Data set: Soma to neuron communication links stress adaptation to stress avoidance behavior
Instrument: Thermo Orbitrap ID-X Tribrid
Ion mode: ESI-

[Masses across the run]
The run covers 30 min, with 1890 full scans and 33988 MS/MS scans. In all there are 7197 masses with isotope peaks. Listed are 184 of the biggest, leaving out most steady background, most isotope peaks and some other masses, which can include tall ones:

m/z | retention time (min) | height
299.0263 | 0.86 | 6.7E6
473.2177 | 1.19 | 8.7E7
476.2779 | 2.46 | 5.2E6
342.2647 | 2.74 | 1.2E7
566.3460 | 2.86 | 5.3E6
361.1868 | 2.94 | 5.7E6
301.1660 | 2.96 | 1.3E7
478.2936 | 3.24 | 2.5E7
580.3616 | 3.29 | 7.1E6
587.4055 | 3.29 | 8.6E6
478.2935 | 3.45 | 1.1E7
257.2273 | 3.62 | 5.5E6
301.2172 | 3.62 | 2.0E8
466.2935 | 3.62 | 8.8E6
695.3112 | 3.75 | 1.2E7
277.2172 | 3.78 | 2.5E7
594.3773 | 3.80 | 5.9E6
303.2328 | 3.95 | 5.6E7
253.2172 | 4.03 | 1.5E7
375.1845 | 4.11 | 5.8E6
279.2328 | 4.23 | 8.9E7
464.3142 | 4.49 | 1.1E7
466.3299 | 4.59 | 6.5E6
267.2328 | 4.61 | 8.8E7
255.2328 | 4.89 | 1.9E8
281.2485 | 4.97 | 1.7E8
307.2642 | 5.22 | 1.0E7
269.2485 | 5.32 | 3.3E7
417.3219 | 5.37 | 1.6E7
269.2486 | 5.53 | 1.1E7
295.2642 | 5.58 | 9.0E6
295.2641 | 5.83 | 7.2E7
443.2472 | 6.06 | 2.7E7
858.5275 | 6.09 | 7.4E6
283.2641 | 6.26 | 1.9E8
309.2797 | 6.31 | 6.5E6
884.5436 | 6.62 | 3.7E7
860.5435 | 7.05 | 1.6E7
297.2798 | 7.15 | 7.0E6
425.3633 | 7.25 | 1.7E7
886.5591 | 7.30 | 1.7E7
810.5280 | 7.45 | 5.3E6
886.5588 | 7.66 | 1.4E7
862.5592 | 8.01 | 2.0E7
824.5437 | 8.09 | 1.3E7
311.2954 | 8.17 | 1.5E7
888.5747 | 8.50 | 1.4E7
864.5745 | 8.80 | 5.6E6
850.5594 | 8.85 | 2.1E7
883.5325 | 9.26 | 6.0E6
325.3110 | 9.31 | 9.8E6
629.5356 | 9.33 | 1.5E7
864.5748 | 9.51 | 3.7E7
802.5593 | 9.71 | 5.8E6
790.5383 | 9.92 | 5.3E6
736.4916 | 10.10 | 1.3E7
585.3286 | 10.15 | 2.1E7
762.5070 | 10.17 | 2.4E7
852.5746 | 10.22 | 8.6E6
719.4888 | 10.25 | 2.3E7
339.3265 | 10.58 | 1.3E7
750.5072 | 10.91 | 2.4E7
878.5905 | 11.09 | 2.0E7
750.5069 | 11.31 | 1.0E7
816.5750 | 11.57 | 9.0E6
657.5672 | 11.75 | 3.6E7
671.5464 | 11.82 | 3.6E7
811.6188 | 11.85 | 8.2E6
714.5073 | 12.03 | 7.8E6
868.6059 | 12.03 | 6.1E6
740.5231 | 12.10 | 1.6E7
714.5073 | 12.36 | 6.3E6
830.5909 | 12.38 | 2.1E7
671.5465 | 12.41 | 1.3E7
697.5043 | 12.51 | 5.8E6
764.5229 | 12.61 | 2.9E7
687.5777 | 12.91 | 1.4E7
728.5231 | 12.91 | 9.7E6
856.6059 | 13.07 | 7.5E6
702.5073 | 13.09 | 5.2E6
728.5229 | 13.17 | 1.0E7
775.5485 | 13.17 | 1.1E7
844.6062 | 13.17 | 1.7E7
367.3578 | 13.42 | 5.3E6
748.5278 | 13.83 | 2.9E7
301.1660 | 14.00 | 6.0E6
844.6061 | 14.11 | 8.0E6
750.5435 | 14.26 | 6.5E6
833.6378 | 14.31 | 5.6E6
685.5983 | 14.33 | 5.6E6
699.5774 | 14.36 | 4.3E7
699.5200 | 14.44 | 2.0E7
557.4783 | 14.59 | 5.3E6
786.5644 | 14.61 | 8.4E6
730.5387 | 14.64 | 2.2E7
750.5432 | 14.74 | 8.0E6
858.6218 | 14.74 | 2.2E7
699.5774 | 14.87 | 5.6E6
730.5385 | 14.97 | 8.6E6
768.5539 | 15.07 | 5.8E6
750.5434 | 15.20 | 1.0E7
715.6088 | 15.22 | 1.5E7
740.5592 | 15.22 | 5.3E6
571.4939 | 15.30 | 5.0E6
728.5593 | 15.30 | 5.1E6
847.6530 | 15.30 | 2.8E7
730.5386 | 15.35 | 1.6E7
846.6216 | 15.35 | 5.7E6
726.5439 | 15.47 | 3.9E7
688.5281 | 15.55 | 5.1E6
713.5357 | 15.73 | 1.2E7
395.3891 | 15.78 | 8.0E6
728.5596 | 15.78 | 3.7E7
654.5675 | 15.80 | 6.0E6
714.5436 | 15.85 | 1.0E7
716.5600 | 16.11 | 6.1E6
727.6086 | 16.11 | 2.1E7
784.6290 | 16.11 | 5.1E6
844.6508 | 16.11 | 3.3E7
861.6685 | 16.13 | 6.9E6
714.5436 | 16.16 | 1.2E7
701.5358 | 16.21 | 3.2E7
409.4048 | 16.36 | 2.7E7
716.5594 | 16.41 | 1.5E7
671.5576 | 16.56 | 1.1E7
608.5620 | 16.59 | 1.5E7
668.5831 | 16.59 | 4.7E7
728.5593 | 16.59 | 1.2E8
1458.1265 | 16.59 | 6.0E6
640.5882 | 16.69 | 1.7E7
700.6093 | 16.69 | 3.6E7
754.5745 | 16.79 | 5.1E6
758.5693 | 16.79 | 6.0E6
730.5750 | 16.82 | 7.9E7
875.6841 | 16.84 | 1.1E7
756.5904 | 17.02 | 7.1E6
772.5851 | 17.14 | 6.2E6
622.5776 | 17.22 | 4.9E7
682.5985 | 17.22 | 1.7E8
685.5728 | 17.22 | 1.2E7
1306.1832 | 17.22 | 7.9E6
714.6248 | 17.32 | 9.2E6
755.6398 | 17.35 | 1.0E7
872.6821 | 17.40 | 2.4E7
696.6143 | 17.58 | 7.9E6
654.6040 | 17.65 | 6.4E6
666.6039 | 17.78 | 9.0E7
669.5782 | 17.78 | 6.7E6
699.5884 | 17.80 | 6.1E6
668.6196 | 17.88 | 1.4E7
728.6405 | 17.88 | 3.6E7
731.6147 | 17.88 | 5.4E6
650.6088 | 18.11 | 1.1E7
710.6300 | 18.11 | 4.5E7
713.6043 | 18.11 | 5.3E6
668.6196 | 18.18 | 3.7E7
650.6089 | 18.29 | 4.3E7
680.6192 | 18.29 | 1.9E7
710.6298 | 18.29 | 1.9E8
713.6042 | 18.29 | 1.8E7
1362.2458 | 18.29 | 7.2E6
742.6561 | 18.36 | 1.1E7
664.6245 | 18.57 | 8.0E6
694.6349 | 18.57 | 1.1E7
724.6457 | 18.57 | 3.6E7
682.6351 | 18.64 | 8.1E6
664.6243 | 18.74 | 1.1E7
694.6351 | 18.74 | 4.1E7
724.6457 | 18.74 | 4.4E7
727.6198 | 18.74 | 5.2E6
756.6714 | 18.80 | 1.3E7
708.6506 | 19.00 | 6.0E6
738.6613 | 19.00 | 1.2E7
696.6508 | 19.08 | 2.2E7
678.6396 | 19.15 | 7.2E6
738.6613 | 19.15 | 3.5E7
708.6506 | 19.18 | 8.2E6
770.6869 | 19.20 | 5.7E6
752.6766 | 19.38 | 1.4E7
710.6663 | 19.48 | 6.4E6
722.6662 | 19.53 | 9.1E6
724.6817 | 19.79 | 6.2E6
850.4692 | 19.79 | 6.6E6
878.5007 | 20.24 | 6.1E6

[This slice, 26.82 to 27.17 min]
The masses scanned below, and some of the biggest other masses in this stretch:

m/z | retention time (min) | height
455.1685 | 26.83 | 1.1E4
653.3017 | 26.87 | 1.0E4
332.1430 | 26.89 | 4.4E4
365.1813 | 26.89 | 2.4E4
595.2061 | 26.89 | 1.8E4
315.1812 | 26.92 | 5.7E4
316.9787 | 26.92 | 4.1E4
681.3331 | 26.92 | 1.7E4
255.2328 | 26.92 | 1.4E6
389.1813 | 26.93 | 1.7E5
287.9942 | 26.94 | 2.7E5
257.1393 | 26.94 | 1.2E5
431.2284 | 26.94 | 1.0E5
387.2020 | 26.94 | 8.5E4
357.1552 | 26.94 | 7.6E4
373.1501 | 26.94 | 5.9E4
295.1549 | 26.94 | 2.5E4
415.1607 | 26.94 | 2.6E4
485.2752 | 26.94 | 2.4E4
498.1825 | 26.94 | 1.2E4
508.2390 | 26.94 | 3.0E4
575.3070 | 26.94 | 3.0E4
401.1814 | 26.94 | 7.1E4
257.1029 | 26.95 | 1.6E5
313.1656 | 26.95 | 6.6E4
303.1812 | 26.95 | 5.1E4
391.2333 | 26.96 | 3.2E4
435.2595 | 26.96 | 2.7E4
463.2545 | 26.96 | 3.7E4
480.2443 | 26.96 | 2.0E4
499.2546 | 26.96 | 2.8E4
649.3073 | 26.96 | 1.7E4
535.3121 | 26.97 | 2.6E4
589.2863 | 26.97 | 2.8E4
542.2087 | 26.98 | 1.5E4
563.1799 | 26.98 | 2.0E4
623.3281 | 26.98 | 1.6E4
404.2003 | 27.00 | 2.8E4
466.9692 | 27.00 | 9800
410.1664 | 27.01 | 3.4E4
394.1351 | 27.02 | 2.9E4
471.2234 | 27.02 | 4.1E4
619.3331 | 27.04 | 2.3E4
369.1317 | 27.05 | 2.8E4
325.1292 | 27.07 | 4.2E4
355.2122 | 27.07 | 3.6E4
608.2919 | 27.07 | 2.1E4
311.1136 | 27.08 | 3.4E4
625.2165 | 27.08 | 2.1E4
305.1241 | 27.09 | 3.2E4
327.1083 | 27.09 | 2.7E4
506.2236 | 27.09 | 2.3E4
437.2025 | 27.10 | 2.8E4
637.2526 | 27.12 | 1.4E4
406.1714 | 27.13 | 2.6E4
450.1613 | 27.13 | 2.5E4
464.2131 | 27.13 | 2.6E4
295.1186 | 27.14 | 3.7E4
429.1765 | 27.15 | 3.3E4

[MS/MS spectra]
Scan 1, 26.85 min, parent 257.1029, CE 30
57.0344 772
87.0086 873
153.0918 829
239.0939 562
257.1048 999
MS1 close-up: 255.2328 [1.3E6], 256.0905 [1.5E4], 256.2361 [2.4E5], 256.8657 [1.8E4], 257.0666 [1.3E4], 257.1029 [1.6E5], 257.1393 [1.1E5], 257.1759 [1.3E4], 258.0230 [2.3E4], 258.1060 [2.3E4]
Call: Composition C12H17O6-; not identified further. Confidence 0.99.
Peak formulas, by exact mass:
  m/z 57.0344 C3H5O-
  m/z 87.0086 C3H3O3- (loss of C9H14O3)
  m/z 153.0918 C9H13O2- (loss of C3H4O4)
  m/z 257.1048 C12H17O6- (precursor)

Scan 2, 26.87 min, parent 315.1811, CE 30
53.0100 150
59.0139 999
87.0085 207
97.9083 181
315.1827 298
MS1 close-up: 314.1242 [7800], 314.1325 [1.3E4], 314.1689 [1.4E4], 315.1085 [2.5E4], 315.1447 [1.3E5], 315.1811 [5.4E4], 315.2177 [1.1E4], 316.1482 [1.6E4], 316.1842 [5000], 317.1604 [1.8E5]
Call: Tentative composition C16H27O6-. Confidence 0.86. The spectrum may be mixed.
Peak formulas, by exact mass:
  m/z 59.0139 C2H3O2-
  m/z 87.0085 C3H3O3-
  m/z 315.1827 C16H27O6- (precursor)

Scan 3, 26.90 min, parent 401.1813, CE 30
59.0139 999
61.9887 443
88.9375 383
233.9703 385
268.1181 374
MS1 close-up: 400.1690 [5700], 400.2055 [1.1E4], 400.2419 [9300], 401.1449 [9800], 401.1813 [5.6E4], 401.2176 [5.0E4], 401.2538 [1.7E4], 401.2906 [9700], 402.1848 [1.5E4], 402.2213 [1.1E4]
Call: Composition C19H29O9-; not identified further. This scan alone may not settle the call. The spectrum may be mixed.

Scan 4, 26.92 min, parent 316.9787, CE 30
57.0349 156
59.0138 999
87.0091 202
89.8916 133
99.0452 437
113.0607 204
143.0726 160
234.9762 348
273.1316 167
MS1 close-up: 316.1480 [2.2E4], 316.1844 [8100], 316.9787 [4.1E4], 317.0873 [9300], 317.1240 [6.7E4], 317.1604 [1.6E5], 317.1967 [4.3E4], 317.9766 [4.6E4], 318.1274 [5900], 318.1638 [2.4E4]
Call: Likely salt cluster ion: C2H11O9Na6-. Confidence 0.93. The spectrum may be mixed.

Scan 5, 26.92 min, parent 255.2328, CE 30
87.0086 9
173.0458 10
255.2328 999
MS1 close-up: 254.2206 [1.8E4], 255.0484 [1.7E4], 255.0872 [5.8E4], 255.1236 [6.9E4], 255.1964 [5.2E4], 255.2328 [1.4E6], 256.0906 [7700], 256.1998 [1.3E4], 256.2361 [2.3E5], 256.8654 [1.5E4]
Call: Composition C16H31O2-; not identified further. This scan alone may not settle the call.

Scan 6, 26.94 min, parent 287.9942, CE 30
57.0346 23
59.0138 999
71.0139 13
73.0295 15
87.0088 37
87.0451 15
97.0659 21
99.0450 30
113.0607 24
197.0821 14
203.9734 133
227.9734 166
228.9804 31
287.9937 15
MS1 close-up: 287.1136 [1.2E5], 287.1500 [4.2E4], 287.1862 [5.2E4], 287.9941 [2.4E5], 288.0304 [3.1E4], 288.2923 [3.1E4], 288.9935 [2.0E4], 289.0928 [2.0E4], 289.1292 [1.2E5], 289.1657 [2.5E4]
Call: Precursor loses C2H4O2 to 227.9734. Ranked ion formulas (unconfirmed): C8H8N3O5P2-, score 0.62; C6H11NO8PS-, score 0.34. The first would be C8H9N3O5P2 as [M-H]-. If C8H8N3O5P2-: assigned ions: 227.9734 C6H4N3O3P2-, 203.9734 C4H4N3O3P2-, 59.0138 C2H3O2-. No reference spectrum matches.

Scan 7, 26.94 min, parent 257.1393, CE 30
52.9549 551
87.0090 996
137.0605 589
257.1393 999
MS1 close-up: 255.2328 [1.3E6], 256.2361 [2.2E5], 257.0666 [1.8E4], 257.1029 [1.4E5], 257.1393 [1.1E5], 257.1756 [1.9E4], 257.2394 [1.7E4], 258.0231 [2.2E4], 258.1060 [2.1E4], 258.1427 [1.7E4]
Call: Composition C13H21O5-; not identified further. Confidence 0.90.
Peak formulas, by exact mass:
  m/z 87.0090 C3H3O3- (loss of C10H18O2)
  m/z 137.0605 C8H9O2- (loss of C5H12O3)
  m/z 257.1393 C13H21O5- (precursor)

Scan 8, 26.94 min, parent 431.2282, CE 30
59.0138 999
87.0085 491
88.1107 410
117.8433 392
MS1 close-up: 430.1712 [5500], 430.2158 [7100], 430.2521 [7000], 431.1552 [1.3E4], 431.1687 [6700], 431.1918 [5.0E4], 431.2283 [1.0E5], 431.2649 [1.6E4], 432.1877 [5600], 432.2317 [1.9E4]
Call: Tentative composition C21H35O9-. Confidence 0.71.
Peak formulas, by exact mass:
  m/z 59.0138 C2H3O2-
  m/z 87.0085 C3H3O3-

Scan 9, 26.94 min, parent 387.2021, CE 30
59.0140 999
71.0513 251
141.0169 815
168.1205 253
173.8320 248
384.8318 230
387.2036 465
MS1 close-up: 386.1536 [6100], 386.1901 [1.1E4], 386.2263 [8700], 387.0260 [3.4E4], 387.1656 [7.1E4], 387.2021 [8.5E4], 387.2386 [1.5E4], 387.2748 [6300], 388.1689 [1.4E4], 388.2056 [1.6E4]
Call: Tentative composition C19H31O8-. This scan alone may not settle the call. The spectrum may be mixed.

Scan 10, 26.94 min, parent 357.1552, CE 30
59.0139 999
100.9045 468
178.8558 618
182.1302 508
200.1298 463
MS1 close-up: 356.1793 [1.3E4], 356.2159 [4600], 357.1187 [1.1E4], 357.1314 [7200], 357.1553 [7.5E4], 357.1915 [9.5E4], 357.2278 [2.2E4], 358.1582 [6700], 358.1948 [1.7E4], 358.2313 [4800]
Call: Tentative composition C17H25O8-. This scan alone may not settle the call. Some main peaks are unassigned, so the spectrum may be mixed. The spectrum may be mixed.

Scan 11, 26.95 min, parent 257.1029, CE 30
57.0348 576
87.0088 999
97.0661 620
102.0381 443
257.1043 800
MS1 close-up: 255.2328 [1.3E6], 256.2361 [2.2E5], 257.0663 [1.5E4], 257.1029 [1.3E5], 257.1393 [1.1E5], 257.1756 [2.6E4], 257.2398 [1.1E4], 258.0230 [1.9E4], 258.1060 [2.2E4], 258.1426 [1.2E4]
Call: Composition C12H17O6-; not identified further. Confidence 0.93.
Peak formulas, by exact mass:
  m/z 57.0348 C3H5O-
  m/z 87.0088 C3H3O3- (loss of C9H14O3)
  m/z 97.0661 C6H9O- (loss of C6H8O5)
  m/z 257.1043 C12H17O6- (precursor)
Possible structures for C12H18O6 [M-H]- (probability):
  C=CC(=O)OOC(=O)C(C)=CC(O)(O)C(C)(C)C (0.26)
  something else (0.74)

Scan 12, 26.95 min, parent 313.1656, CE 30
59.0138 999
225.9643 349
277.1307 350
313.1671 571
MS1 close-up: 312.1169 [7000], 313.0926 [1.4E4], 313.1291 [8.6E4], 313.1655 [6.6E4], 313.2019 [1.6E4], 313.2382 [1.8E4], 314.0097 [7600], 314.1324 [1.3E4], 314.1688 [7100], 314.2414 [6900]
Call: Tentative composition C16H25O6-. This scan alone may not settle the call. Confidence 0.81. The spectrum may be mixed.
Peak formulas, by exact mass:
  m/z 59.0138 C2H3O2-
  m/z 313.1671 C16H25O6- (precursor)

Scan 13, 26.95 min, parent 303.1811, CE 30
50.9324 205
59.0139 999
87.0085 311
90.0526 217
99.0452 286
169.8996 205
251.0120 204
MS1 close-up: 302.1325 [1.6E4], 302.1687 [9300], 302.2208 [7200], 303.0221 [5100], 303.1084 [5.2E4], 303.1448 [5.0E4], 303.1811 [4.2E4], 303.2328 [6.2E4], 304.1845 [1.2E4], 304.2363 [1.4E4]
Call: Composition C15H27O6-; not identified further. Confidence 0.98.
Peak formulas, by exact mass:
  m/z 59.0139 C2H3O2-
  m/z 87.0085 C3H3O3-
  m/z 99.0452 C5H7O2-

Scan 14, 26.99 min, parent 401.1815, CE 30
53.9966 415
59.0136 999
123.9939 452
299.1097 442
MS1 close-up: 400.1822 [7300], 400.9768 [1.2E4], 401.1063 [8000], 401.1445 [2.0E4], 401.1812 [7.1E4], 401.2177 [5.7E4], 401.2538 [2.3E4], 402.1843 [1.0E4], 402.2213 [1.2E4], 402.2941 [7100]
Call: Tentative composition C19H29O9-. This scan alone may not settle the call. Some main peaks are unassigned, so the spectrum may be mixed. The spectrum may be mixed.

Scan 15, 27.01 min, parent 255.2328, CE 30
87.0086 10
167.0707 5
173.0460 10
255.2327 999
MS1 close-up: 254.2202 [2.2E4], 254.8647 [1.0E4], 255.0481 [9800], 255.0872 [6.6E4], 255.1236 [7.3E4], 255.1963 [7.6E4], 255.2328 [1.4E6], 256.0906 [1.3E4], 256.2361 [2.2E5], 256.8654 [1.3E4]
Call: Composition C16H31O2-; not identified further. This scan alone may not settle the call.

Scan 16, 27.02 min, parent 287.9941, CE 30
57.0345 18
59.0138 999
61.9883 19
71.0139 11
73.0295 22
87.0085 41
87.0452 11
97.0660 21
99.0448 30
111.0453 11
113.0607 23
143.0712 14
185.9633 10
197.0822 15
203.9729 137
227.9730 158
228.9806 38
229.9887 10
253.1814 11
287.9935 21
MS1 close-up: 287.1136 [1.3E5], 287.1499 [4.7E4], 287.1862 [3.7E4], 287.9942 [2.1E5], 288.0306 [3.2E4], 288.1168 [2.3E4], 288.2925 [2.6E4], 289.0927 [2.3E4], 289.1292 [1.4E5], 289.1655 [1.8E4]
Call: Precursor loses C2H4O2 to 227.9730. Ranked ion formulas (unconfirmed): C8H8N3O5P2-, score 0.62; C6H11NO8PS-, score 0.37. The first would be C8H9N3O5P2 as [M-H]-. If C8H8N3O5P2-: assigned product ions: 227.9730 C6H4N3O3P2-, 203.9729 C4H4N3O3P2-, 59.0138 C2H3O2-. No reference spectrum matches.

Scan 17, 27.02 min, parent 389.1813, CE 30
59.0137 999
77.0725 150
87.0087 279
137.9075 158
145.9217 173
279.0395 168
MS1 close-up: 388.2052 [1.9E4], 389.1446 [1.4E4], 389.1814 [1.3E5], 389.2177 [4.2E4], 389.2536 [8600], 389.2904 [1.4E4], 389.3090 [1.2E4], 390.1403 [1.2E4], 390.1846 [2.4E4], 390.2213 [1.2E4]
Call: Tentative composition C18H29O9-. Confidence 0.74.
Peak formulas, by exact mass:
  m/z 59.0137 C2H3O2-
  m/z 87.0087 C3H3O3-

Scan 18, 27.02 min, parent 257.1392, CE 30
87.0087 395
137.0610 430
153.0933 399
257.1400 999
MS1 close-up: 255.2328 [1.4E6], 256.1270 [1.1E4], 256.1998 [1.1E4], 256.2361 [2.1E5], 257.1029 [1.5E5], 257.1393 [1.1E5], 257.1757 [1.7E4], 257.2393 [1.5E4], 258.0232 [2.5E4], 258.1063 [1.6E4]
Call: Composition C13H21O5-; not identified further. This scan alone may not settle the call. Confidence 0.91. The spectrum may be mixed.
Peak formulas, by exact mass:
  m/z 87.0087 C3H3O3- (loss of C10H18O2)
  m/z 137.0610 C8H9O2- (loss of C5H12O3)
  m/z 257.1400 C13H21O5- (precursor)

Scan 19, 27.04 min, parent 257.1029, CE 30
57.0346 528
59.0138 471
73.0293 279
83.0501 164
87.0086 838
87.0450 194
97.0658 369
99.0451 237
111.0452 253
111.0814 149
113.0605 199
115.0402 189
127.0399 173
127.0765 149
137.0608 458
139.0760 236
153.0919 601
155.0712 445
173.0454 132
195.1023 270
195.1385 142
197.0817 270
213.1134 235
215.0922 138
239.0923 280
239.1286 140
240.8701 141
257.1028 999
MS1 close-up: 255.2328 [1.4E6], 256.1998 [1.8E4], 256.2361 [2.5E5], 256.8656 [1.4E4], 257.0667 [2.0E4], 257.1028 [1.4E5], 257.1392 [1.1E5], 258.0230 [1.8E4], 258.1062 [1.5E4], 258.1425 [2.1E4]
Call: Composition C12H17O6-; not identified further. Confidence 0.99.
Peak formulas, by exact mass:
  m/z 57.0346 C3H5O-
  m/z 59.0138 C2H3O2- (loss of C10H14O4)
  m/z 73.0293 C3H5O2- (loss of C9H12O4)
  m/z 83.0501 C5H7O- (loss of C7H10O5)
  m/z 87.0086 C3H3O3- (loss of C9H14O3)
  m/z 87.0450 C4H7O2- (loss of C8H10O4)
  m/z 97.0658 C6H9O- (loss of C6H8O5)
  m/z 99.0451 C5H7O2- (loss of C7H10O4)
  m/z 111.0452 C6H7O2- (loss of C6H10O4)
  m/z 111.0814 C7H11O- (loss of C5H6O5)
  m/z 113.0605 C6H9O2- (loss of C6H8O4)
  m/z 115.0402 C5H7O3- (loss of C7H10O3)
  m/z 127.0399 C6H7O3- (loss of C6H10O3)
  m/z 127.0765 C7H11O2- (loss of C5H6O4)
  m/z 137.0608 C8H9O2- (loss of C4H8O4)
  m/z 139.0760 C8H11O2- (loss of C4H6O4)
  m/z 153.0919 C9H13O2- (loss of C3H4O4)
  m/z 155.0712 C8H11O3- (loss of C4H6O3)
  m/z 173.0454 C7H9O5- (loss of C5H8O)
  m/z 195.1023 C11H15O3- (loss of CH2O3)
  m/z 197.0817 C10H13O4- (loss of C2H4O2)
  m/z 213.1134 C11H17O4- (loss of CO2)
  m/z 215.0922 C10H15O5- (loss of C2H2O)
  m/z 239.0923 C12H15O5- (loss of H2O)
  m/z 257.1028 C12H17O6- (precursor)

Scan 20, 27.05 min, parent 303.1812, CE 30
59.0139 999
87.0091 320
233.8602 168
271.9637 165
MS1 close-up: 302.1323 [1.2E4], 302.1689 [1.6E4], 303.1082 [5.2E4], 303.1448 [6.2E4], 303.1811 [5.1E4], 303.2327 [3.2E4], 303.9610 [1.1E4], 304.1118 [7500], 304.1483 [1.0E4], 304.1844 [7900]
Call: Composition C15H27O6-; not identified further. Confidence 0.93.
Peak formulas, by exact mass:
  m/z 59.0139 C2H3O2-
  m/z 87.0091 C3H3O3-

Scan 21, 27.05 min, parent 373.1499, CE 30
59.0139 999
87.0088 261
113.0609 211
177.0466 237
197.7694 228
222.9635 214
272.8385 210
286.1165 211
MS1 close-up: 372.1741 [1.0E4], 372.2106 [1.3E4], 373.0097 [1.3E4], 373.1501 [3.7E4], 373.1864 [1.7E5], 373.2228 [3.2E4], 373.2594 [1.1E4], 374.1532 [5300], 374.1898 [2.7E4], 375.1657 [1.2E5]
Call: Composition C17H25O9-; not identified further. This scan alone may not settle the call. Confidence 0.92. The spectrum may be mixed.
Peak formulas, by exact mass:
  m/z 59.0139 C2H3O2-
  m/z 87.0088 C3H3O3-
  m/z 113.0609 C6H9O2-

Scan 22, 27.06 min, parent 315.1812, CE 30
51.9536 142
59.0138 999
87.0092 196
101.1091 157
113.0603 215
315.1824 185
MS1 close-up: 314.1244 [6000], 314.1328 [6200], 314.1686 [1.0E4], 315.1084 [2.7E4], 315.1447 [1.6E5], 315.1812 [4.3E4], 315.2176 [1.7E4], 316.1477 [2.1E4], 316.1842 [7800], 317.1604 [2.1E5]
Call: Composition C16H27O6-; not identified further. Confidence 0.99.
Peak formulas, by exact mass:
  m/z 59.0138 C2H3O2-
  m/z 87.0092 C3H3O3-
  m/z 113.0603 C6H9O2-
  m/z 315.1824 C16H27O6- (precursor)

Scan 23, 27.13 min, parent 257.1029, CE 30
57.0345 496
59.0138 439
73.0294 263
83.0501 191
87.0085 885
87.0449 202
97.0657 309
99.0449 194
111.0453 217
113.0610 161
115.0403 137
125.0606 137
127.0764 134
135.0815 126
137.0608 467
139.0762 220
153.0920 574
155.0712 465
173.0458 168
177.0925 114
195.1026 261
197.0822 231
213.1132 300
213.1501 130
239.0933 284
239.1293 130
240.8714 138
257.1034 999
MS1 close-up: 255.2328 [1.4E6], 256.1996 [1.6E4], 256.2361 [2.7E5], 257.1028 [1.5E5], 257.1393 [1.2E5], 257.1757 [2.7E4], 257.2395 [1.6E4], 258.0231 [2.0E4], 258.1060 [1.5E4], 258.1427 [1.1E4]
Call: Composition C12H17O6-; not identified further. Confidence 0.99.
Peak formulas, by exact mass:
  m/z 57.0345 C3H5O-
  m/z 59.0138 C2H3O2- (loss of C10H14O4)
  m/z 73.0294 C3H5O2- (loss of C9H12O4)
  m/z 83.0501 C5H7O- (loss of C7H10O5)
  m/z 87.0085 C3H3O3- (loss of C9H14O3)
  m/z 87.0449 C4H7O2- (loss of C8H10O4)
  m/z 97.0657 C6H9O- (loss of C6H8O5)
  m/z 99.0449 C5H7O2- (loss of C7H10O4)
  m/z 111.0453 C6H7O2- (loss of C6H10O4)
  m/z 113.0610 C6H9O2- (loss of C6H8O4)
  m/z 115.0403 C5H7O3- (loss of C7H10O3)
  m/z 125.0606 C7H9O2- (loss of C5H8O4)
  m/z 127.0764 C7H11O2- (loss of C5H6O4)
  m/z 135.0815 C9H11O- (loss of C3H6O5)
  m/z 137.0608 C8H9O2- (loss of C4H8O4)
  m/z 139.0762 C8H11O2- (loss of C4H6O4)
  m/z 153.0920 C9H13O2- (loss of C3H4O4)
  m/z 155.0712 C8H11O3- (loss of C4H6O3)
  m/z 173.0458 C7H9O5- (loss of C5H8O)
  m/z 177.0925 C11H13O2- (loss of CH4O4)
  m/z 195.1026 C11H15O3- (loss of CH2O3)
  m/z 197.0822 C10H13O4- (loss of C2H4O2)
  m/z 213.1132 C11H17O4- (loss of CO2)
  m/z 239.0933 C12H15O5- (loss of H2O)
  m/z 257.1034 C12H17O6- (precursor)

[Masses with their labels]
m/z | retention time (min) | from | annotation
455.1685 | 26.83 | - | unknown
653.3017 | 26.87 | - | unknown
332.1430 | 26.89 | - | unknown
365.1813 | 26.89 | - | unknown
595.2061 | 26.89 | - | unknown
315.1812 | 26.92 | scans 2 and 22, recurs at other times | tentatively C16H27O6- (the spectrum may be mixed) (perhaps background, or a peak's tail)
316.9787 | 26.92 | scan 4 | probably a salt cluster ion
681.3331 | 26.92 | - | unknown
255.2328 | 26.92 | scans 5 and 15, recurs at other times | probably C16H31O2- (perhaps background, or a peak's tail)
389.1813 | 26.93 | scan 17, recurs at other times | tentatively C18H29O9- (perhaps background, or a peak's tail)
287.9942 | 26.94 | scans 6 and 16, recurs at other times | unknown (perhaps background, or a peak's tail)
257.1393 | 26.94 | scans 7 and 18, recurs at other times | C13H21O5- (perhaps background, or a peak's tail)
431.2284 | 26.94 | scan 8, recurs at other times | tentatively C21H35O9- (perhaps background, or a peak's tail)
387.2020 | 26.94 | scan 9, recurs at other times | tentatively C19H31O8- (the spectrum may be mixed) (perhaps background, or a peak's tail)
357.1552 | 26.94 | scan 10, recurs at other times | tentatively C17H25O8- (the spectrum may be mixed) (perhaps background, or a peak's tail)
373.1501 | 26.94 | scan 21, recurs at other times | probably C17H25O9- (the spectrum may be mixed) (perhaps background, or a peak's tail)
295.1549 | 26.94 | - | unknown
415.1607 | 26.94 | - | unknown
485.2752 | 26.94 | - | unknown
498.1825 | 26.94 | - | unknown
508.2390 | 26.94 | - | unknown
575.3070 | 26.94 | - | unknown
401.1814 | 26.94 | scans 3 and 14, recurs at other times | probably C19H29O9- (the spectrum may be mixed) (perhaps background, or a peak's tail)
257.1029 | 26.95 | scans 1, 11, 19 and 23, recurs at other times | C12H17O6- (perhaps background, or a peak's tail)
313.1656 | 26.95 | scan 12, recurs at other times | tentatively C16H25O6- (the spectrum may be mixed) (perhaps background, or a peak's tail)
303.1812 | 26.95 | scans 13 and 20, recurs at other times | C15H27O6- (perhaps background, or a peak's tail)
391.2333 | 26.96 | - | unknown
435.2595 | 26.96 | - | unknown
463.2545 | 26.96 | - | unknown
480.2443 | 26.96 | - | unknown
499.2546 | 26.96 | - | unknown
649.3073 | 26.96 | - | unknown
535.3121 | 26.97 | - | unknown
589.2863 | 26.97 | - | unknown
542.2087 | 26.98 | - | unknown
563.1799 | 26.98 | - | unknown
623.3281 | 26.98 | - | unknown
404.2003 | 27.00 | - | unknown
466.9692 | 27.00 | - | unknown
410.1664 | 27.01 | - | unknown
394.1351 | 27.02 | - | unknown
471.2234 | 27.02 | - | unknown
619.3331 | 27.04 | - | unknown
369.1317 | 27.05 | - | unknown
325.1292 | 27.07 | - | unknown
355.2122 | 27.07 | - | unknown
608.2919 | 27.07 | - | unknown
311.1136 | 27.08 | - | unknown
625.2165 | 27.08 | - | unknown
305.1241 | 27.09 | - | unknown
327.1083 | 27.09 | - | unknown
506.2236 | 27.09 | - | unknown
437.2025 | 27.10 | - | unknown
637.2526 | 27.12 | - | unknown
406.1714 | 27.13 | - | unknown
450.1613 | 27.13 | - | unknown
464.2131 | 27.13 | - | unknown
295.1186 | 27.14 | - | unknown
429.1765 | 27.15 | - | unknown